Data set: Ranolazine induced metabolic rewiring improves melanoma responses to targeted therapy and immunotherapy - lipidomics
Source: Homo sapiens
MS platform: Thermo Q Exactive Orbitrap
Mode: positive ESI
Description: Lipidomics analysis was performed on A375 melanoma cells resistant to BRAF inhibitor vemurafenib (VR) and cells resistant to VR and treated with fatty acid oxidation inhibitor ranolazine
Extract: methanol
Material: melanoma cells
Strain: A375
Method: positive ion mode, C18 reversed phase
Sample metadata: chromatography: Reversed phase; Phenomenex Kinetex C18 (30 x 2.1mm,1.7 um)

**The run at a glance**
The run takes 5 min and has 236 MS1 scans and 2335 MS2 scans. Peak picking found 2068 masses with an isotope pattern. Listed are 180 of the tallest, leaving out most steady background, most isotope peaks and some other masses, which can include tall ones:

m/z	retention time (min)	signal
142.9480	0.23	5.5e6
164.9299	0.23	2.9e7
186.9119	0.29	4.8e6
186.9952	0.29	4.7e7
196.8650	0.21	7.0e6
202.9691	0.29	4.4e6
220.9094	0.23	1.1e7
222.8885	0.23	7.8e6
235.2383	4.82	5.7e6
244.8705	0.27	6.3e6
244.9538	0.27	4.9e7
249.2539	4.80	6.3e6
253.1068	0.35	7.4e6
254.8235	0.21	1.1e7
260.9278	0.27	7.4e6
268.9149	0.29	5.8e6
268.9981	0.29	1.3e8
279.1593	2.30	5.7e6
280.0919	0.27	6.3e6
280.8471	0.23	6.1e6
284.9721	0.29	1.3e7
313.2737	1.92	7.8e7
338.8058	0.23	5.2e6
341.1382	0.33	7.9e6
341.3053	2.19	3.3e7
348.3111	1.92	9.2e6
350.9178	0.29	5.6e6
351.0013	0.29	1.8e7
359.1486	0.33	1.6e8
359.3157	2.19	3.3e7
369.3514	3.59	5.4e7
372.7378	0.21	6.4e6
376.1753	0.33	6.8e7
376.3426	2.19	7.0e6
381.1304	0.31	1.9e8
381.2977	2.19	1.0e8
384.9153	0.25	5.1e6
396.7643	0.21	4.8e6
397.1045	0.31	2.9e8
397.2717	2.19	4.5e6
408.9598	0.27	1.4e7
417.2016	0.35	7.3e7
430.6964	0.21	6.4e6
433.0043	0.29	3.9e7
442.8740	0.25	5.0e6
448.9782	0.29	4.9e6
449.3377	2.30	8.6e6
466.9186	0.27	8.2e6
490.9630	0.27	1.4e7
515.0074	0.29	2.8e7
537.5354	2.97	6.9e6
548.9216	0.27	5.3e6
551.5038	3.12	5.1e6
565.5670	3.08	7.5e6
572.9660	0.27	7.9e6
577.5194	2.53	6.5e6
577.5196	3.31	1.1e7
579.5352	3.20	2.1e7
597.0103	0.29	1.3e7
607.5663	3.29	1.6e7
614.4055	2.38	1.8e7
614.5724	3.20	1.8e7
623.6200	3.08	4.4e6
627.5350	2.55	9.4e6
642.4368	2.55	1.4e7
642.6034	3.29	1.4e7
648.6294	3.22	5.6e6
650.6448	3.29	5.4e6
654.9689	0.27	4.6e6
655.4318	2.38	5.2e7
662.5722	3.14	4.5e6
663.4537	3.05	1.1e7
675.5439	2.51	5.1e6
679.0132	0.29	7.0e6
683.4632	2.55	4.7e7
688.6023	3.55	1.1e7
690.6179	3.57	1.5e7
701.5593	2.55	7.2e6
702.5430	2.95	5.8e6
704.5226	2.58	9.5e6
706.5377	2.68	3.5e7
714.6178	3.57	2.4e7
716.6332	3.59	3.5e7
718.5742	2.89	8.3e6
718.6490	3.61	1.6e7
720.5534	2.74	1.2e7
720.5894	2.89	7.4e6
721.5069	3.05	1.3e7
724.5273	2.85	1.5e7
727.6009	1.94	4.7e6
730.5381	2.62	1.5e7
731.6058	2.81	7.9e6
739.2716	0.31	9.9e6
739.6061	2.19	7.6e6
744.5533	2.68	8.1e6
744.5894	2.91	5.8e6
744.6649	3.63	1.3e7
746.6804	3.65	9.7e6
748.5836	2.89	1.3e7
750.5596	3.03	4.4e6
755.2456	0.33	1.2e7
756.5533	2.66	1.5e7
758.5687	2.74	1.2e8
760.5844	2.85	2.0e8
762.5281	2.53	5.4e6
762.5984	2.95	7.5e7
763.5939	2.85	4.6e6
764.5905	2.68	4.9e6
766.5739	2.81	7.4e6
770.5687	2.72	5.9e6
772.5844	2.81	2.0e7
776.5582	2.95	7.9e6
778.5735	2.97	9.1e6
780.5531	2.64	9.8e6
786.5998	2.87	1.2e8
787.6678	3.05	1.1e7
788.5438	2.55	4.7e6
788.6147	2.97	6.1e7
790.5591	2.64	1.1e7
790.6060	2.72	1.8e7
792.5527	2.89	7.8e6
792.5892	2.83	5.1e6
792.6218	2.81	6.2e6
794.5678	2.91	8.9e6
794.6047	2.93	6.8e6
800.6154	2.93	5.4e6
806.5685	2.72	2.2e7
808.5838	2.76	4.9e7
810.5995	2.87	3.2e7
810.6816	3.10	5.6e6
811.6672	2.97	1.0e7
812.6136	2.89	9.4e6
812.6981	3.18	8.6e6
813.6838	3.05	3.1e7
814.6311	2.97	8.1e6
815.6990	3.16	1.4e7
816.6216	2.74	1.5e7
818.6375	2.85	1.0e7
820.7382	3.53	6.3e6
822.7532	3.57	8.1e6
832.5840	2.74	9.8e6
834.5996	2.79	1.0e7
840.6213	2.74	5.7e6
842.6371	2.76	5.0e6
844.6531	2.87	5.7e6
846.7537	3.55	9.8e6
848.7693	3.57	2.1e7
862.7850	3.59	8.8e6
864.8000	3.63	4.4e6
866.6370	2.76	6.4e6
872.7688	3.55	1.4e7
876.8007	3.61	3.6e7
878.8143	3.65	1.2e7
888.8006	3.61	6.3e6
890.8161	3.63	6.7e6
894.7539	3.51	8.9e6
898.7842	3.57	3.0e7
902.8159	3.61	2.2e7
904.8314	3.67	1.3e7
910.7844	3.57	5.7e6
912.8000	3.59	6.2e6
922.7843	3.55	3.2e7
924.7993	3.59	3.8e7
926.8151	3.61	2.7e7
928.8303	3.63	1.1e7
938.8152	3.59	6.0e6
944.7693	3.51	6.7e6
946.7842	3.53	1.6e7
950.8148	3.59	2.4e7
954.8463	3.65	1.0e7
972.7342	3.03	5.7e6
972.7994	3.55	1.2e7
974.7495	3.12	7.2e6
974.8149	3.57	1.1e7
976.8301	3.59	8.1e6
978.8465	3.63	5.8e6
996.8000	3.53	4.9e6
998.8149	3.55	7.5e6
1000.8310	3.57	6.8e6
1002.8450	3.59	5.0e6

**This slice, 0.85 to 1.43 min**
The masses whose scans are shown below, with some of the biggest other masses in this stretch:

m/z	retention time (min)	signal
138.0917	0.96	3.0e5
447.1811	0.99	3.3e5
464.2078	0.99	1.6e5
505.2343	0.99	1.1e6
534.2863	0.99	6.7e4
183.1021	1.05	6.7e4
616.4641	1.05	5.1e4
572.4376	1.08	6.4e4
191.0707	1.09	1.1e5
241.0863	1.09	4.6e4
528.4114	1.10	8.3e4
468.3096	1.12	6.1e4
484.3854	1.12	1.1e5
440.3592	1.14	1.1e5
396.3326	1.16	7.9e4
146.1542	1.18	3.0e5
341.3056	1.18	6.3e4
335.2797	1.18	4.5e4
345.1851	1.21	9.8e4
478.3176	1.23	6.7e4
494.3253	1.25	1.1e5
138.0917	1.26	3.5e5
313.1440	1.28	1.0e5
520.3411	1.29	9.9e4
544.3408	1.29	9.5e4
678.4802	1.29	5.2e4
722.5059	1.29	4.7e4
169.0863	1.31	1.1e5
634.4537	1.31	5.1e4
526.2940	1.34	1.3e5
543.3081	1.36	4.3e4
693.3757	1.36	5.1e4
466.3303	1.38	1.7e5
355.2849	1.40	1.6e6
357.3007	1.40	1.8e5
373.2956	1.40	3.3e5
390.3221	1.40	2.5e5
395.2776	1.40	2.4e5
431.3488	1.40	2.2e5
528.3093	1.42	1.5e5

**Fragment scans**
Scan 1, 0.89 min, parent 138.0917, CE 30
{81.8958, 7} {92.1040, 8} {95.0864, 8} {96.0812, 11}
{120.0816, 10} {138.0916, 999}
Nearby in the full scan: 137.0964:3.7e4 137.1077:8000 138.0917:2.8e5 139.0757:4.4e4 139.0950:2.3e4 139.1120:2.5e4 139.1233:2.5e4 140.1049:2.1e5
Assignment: The ion is C8H12NO+. (p = 0.92).
Candidates for C8H11NO [M+H]+, with the chance of each:
- 2-Acetyl-1-ethylpyrrole, CCn1cccc1C(C)=O: 0.35
- 3,7-dimethyl-1,3-dihydroazepin-2-one, CC1=CC=CC(C)C(=O)N1: 0.06
- 1-azabicyclo[5.2.0]non-3-en-9-one, O=C1CC2CCC=CCN12: 0.03
- other: 0.56
Peak formulas, by exact mass:
- 95.0864 C7H11+
- 96.0812 C6H10N+
- 120.0816 C8H10N+
- 138.0916 C8H12NO+ (precursor)

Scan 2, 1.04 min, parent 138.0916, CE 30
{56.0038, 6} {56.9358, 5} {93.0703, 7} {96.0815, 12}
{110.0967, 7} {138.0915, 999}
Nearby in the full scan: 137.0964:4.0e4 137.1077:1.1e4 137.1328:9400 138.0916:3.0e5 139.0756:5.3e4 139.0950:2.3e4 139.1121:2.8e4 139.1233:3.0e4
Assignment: The ion is C8H12NO+. (p = 0.94).
Candidates for C8H11NO [M+H]+, with the chance of each:
- 1,3,3a,4,5,6-hexahydroindol-2-one, O=C1CC2CCCC=C2N1: 0.12
- 1,2,3,4,6,7-hexahydroindol-5-one, O=C1CCC2=C(CCN2)C1: 0.09
- 1,2,3,3a,5,6-hexahydroindol-4-one, O=C1CCC=C2NCCC12: 0.04
- 6-prop-2-enyl-3,4-dihydro-1H-pyridin-2-one, C=CCC1=CCCC(=O)N1: 0.04
- 4-pent-3-ynylazetidin-2-one, CC#CCCC1CC(=O)N1: 0.03
- other: 0.68
Peak formulas, by exact mass:
- 93.0703 C7H9+
- 96.0815 C6H10N+
- 110.0967 C7H12N+
- 138.0915 C8H12NO+ (precursor)

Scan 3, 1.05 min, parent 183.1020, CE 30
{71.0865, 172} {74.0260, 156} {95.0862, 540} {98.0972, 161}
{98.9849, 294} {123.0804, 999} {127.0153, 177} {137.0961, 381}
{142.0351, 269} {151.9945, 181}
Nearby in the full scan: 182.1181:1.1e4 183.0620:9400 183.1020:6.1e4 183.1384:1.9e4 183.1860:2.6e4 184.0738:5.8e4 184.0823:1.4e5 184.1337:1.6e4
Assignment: The ion is C10H15O3+. (p = 0.99).
Peak formulas, by exact mass:
- 71.0865 C5H11+
- 95.0862 C7H11+
- 123.0804 C8H11O+
- 137.0961 C9H13O+

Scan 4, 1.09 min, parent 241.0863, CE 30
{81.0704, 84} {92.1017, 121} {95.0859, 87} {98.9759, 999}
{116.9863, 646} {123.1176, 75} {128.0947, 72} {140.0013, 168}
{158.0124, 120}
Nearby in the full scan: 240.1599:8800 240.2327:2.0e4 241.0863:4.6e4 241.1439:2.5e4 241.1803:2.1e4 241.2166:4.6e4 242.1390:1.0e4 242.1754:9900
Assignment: Unassigned. The spectrum may be mixed.

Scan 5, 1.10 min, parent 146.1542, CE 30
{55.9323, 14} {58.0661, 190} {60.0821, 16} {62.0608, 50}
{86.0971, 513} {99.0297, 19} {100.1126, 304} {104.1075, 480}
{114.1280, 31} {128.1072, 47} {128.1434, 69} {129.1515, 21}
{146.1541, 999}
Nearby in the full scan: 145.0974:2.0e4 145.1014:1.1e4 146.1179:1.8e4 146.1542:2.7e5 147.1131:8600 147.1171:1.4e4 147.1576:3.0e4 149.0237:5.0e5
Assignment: The ion is C8H20NO+. (p = 1.00).
Peak formulas, by exact mass:
- 58.0661 C3H8N+
- 62.0608 C2H8NO+
- 86.0971 C5H12N+
- 100.1126 C6H14N+
- 104.1075 C5H14NO+
- 114.1280 C7H16N+
- 128.1434 C8H18N+
- 146.1541 C8H20NO+ (precursor)

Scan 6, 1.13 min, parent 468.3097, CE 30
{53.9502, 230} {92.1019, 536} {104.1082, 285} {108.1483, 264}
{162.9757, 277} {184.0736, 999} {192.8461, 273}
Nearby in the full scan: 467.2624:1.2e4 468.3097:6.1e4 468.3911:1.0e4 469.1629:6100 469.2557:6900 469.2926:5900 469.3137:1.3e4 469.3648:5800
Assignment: lysophosphatidylcholine; LPC 14:0; C22H46NO7P; [M+H]+. The spectrum gives chain length, not branching or attachment site.
Peak formulas, by exact mass:
- 104.1082 C5H14NO+
- 184.0736 C5H15NO4P+

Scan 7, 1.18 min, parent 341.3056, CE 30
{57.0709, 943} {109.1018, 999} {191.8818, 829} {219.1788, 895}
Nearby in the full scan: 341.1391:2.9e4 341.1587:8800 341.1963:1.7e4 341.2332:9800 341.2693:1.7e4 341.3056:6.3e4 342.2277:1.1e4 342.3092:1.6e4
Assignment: The ion is C21H41O3+. (p = 0.92).
Peak formulas, by exact mass:
- 57.0709 C4H9+
- 109.1018 C8H13+

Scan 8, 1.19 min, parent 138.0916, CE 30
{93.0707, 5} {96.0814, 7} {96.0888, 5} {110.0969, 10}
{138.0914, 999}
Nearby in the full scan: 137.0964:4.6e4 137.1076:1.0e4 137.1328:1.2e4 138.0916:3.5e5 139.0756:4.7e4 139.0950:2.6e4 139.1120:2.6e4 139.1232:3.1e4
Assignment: The ion is C8H12NO+. (p = 0.95).
Candidates for C8H11NO [M+H]+, with the chance of each:
- N-(2-bicyclo[2.2.1]hept-1-enyl)formamide, O=CNC1=C2CCC(C2)C1: 0.07
- N-[(3E,5Z)-hepta-1,3,5-trien-3-yl]formamide, C=CC(=CC=CC)NC=O: 0.04
- 2,3,4,4a,5,7-hexahydrocyclopenta[b]pyridin-6-one, O=C1CC2=NCCCC2C1: 0.04
- other: 0.85
Peak formulas, by exact mass:
- 93.0707 C7H9+
- 96.0814 C6H10N+
- 110.0969 C7H12N+
- 138.0914 C8H12NO+ (precursor)

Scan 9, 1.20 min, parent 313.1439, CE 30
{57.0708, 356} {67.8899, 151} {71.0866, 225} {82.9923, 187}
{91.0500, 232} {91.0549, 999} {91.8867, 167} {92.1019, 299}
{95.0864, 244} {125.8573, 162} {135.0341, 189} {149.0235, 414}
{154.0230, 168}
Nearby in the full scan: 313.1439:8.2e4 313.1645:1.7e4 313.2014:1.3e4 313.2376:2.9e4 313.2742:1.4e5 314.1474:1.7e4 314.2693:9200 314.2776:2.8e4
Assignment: [M+H]+ of C19H20O4: Benzyl butyl phthalate, CCCCOC(=O)c1ccccc1C(=O)OCc1ccccc1, or an isomer much like it. (p = 0.94). Likely class: Benzene and substituted derivatives.
Candidates for C19H20O4 [M+H]+, with the chance of each:
- Benzyl butyl phthalate, CCCCOC(=O)c1ccccc1C(=O)OCc1ccccc1: 0.33
- other: 0.67
Peak formulas, by exact mass:
- 57.0708 C4H9+
- 71.0866 C5H11+
- 91.0549 C7H7+
- 95.0864 C7H11+
- 149.0235 C8H5O3+

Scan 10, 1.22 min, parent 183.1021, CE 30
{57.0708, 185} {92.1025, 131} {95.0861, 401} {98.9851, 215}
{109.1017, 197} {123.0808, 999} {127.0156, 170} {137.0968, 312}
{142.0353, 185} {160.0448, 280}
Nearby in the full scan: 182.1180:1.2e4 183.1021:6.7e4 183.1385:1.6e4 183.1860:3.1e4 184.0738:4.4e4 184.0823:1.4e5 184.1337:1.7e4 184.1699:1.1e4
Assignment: The ion is C10H15O3+. (p = 0.99).
Peak formulas, by exact mass:
- 57.0708 C4H9+
- 95.0861 C7H11+
- 109.1017 C8H13+
- 123.0808 C8H11O+
- 137.0968 C9H13O+

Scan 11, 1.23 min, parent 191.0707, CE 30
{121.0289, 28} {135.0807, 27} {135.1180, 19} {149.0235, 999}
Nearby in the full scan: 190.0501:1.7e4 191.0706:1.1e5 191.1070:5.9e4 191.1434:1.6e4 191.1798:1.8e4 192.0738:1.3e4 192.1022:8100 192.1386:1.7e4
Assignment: The ion is C11H11O3+. (p = 0.99).
Candidates for C11H12O4 [M+H-H2O]+, with the chance of each:
- 2-propoxycarbonylbenzoic acid, CCCOC(=O)c1ccccc1C(=O)O: 0.40
- other: 0.60
Peak formulas, by exact mass:
- 149.0235 C8H5O3+

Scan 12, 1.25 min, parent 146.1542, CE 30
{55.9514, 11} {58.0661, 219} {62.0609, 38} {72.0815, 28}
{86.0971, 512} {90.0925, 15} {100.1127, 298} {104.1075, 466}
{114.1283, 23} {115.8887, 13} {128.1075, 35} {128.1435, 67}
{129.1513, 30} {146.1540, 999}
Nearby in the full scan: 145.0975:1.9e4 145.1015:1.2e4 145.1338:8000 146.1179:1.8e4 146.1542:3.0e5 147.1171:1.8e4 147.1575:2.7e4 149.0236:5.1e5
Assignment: C8H20NO+; most likely C8H19NO as [M+H]+. No structure assigned. (p = 0.90).
Candidates for C8H19NO [M+H]+, with the chance of each:
- N-ethyl-N-propylpropan-1-amine oxide, CCC[N+]([O-])(CC)CCC: 0.31
- CCCC[N+](C)([O-])CCC (in silico): 0.06
- other: 0.63
Peak formulas, by exact mass:
- 58.0661 C3H8N+
- 62.0609 C2H8NO+
- 72.0815 C4H10N+
- 86.0971 C5H12N+
- 100.1127 C6H14N+
- 104.1075 C5H14NO+
- 114.1283 C7H16N+
- 128.1435 C8H18N+
- 146.1540 C8H20NO+ (precursor)

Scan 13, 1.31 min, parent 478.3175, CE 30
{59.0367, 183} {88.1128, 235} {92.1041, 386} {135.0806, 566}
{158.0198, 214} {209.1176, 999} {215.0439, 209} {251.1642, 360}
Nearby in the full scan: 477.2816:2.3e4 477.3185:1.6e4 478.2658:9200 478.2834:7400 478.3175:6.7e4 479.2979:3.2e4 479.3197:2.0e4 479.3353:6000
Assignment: The ion is C27H44NO6+. (p = 0.99).
Peak formulas, by exact mass:
- 135.0806 C9H11O+
- 209.1176 C12H17O3+
- 215.0439 C8H9NO6+•

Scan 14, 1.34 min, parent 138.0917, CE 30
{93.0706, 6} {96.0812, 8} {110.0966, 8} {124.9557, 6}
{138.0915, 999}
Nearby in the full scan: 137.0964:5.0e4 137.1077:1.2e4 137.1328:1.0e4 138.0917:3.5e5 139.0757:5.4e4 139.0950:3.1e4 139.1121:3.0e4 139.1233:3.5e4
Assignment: The ion is C8H12NO+. (p = 0.93).
Candidates for C8H11NO [M+H]+, with the chance of each:
- 3,3-dimethyl-4,5-dimethylidenepyrrolidin-2-one, C=C1NC(=O)C(C)(C)C1=C: 0.06
- 1,3,3a,4,5,6-hexahydroindol-2-one, O=C1CC2CCCC=C2N1: 0.04
- 2,3,4,4a,5,7-hexahydrocyclopenta[b]pyridin-6-one, O=C1CC2=NCCCC2C1: 0.03
- other: 0.87
Peak formulas, by exact mass:
- 93.0706 C7H9+
- 96.0812 C6H10N+
- 110.0966 C7H12N+
- 138.0915 C8H12NO+ (precursor)

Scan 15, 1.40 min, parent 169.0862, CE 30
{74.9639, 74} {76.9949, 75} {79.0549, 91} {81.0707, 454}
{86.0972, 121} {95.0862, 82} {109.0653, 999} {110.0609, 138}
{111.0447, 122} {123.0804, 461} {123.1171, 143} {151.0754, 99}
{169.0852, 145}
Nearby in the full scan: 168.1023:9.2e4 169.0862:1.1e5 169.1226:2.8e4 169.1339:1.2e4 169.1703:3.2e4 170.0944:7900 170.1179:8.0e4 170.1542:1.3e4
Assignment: The ion is best explained as C9H13O3+.
Peak formulas, by exact mass:
- 79.0549 C6H7+
- 81.0707 C6H9+
- 95.0862 C7H11+
- 109.0653 C7H9O+
- 111.0447 C6H7O2+
- 123.0804 C8H11O+
- 151.0754 C9H11O2+
- 169.0852 C9H13O3+ (precursor)

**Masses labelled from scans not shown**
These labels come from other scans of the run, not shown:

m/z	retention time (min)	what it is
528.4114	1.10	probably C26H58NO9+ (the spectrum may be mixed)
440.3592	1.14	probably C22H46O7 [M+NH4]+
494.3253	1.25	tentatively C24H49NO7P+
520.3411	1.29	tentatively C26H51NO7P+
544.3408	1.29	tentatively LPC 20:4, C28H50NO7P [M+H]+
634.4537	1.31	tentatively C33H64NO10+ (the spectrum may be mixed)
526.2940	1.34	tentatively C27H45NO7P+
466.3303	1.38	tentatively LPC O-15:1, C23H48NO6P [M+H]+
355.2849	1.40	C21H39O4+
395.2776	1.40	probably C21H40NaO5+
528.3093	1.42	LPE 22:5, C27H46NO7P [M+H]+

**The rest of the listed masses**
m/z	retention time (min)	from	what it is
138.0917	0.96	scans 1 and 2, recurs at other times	C8H12NO+ (perhaps background, or a peak's tail)
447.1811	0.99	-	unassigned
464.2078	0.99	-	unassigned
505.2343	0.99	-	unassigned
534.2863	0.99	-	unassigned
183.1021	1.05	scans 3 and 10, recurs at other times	C10H15O3+ (perhaps background, or a peak's tail)
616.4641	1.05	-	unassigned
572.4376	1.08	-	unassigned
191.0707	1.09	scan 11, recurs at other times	C11H11O3+ (perhaps background, or a peak's tail)
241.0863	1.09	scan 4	unassigned
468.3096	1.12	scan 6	LPC 14:0, C22H46NO7P [M+H]+
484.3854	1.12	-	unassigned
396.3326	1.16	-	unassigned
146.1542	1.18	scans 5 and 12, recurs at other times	probably C8H19NO [M+H]+ (perhaps background, or a peak's tail)
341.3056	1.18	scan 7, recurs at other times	C21H41O3+ (perhaps background, or a peak's tail)
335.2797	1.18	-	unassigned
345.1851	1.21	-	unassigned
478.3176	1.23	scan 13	C27H44NO6+
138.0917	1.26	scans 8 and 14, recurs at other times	C8H12NO+ (perhaps background, or a peak's tail)
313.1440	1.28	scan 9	Benzyl butyl phthalate or an isomer, C19H20O4 [M+H]+, usually a lab contaminant
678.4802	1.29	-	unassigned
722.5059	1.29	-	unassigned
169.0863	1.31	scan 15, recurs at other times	C9H13O3+ (perhaps background, or a peak's tail)
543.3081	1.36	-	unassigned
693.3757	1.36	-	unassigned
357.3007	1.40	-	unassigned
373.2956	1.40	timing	probably [M+H]+ of the molecule that gives 395.2776 (C21H40O5)
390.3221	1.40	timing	probably [M+NH4]+ of the molecule that gives 395.2776 (C21H40O5)
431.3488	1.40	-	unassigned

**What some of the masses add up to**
- At 1.40 min, 3 masses probably come from one molecule, C21H40O5: 395.2776 [M+Na]+, 373.2956 [M+H]+ and 390.3221 [M+NH4]+.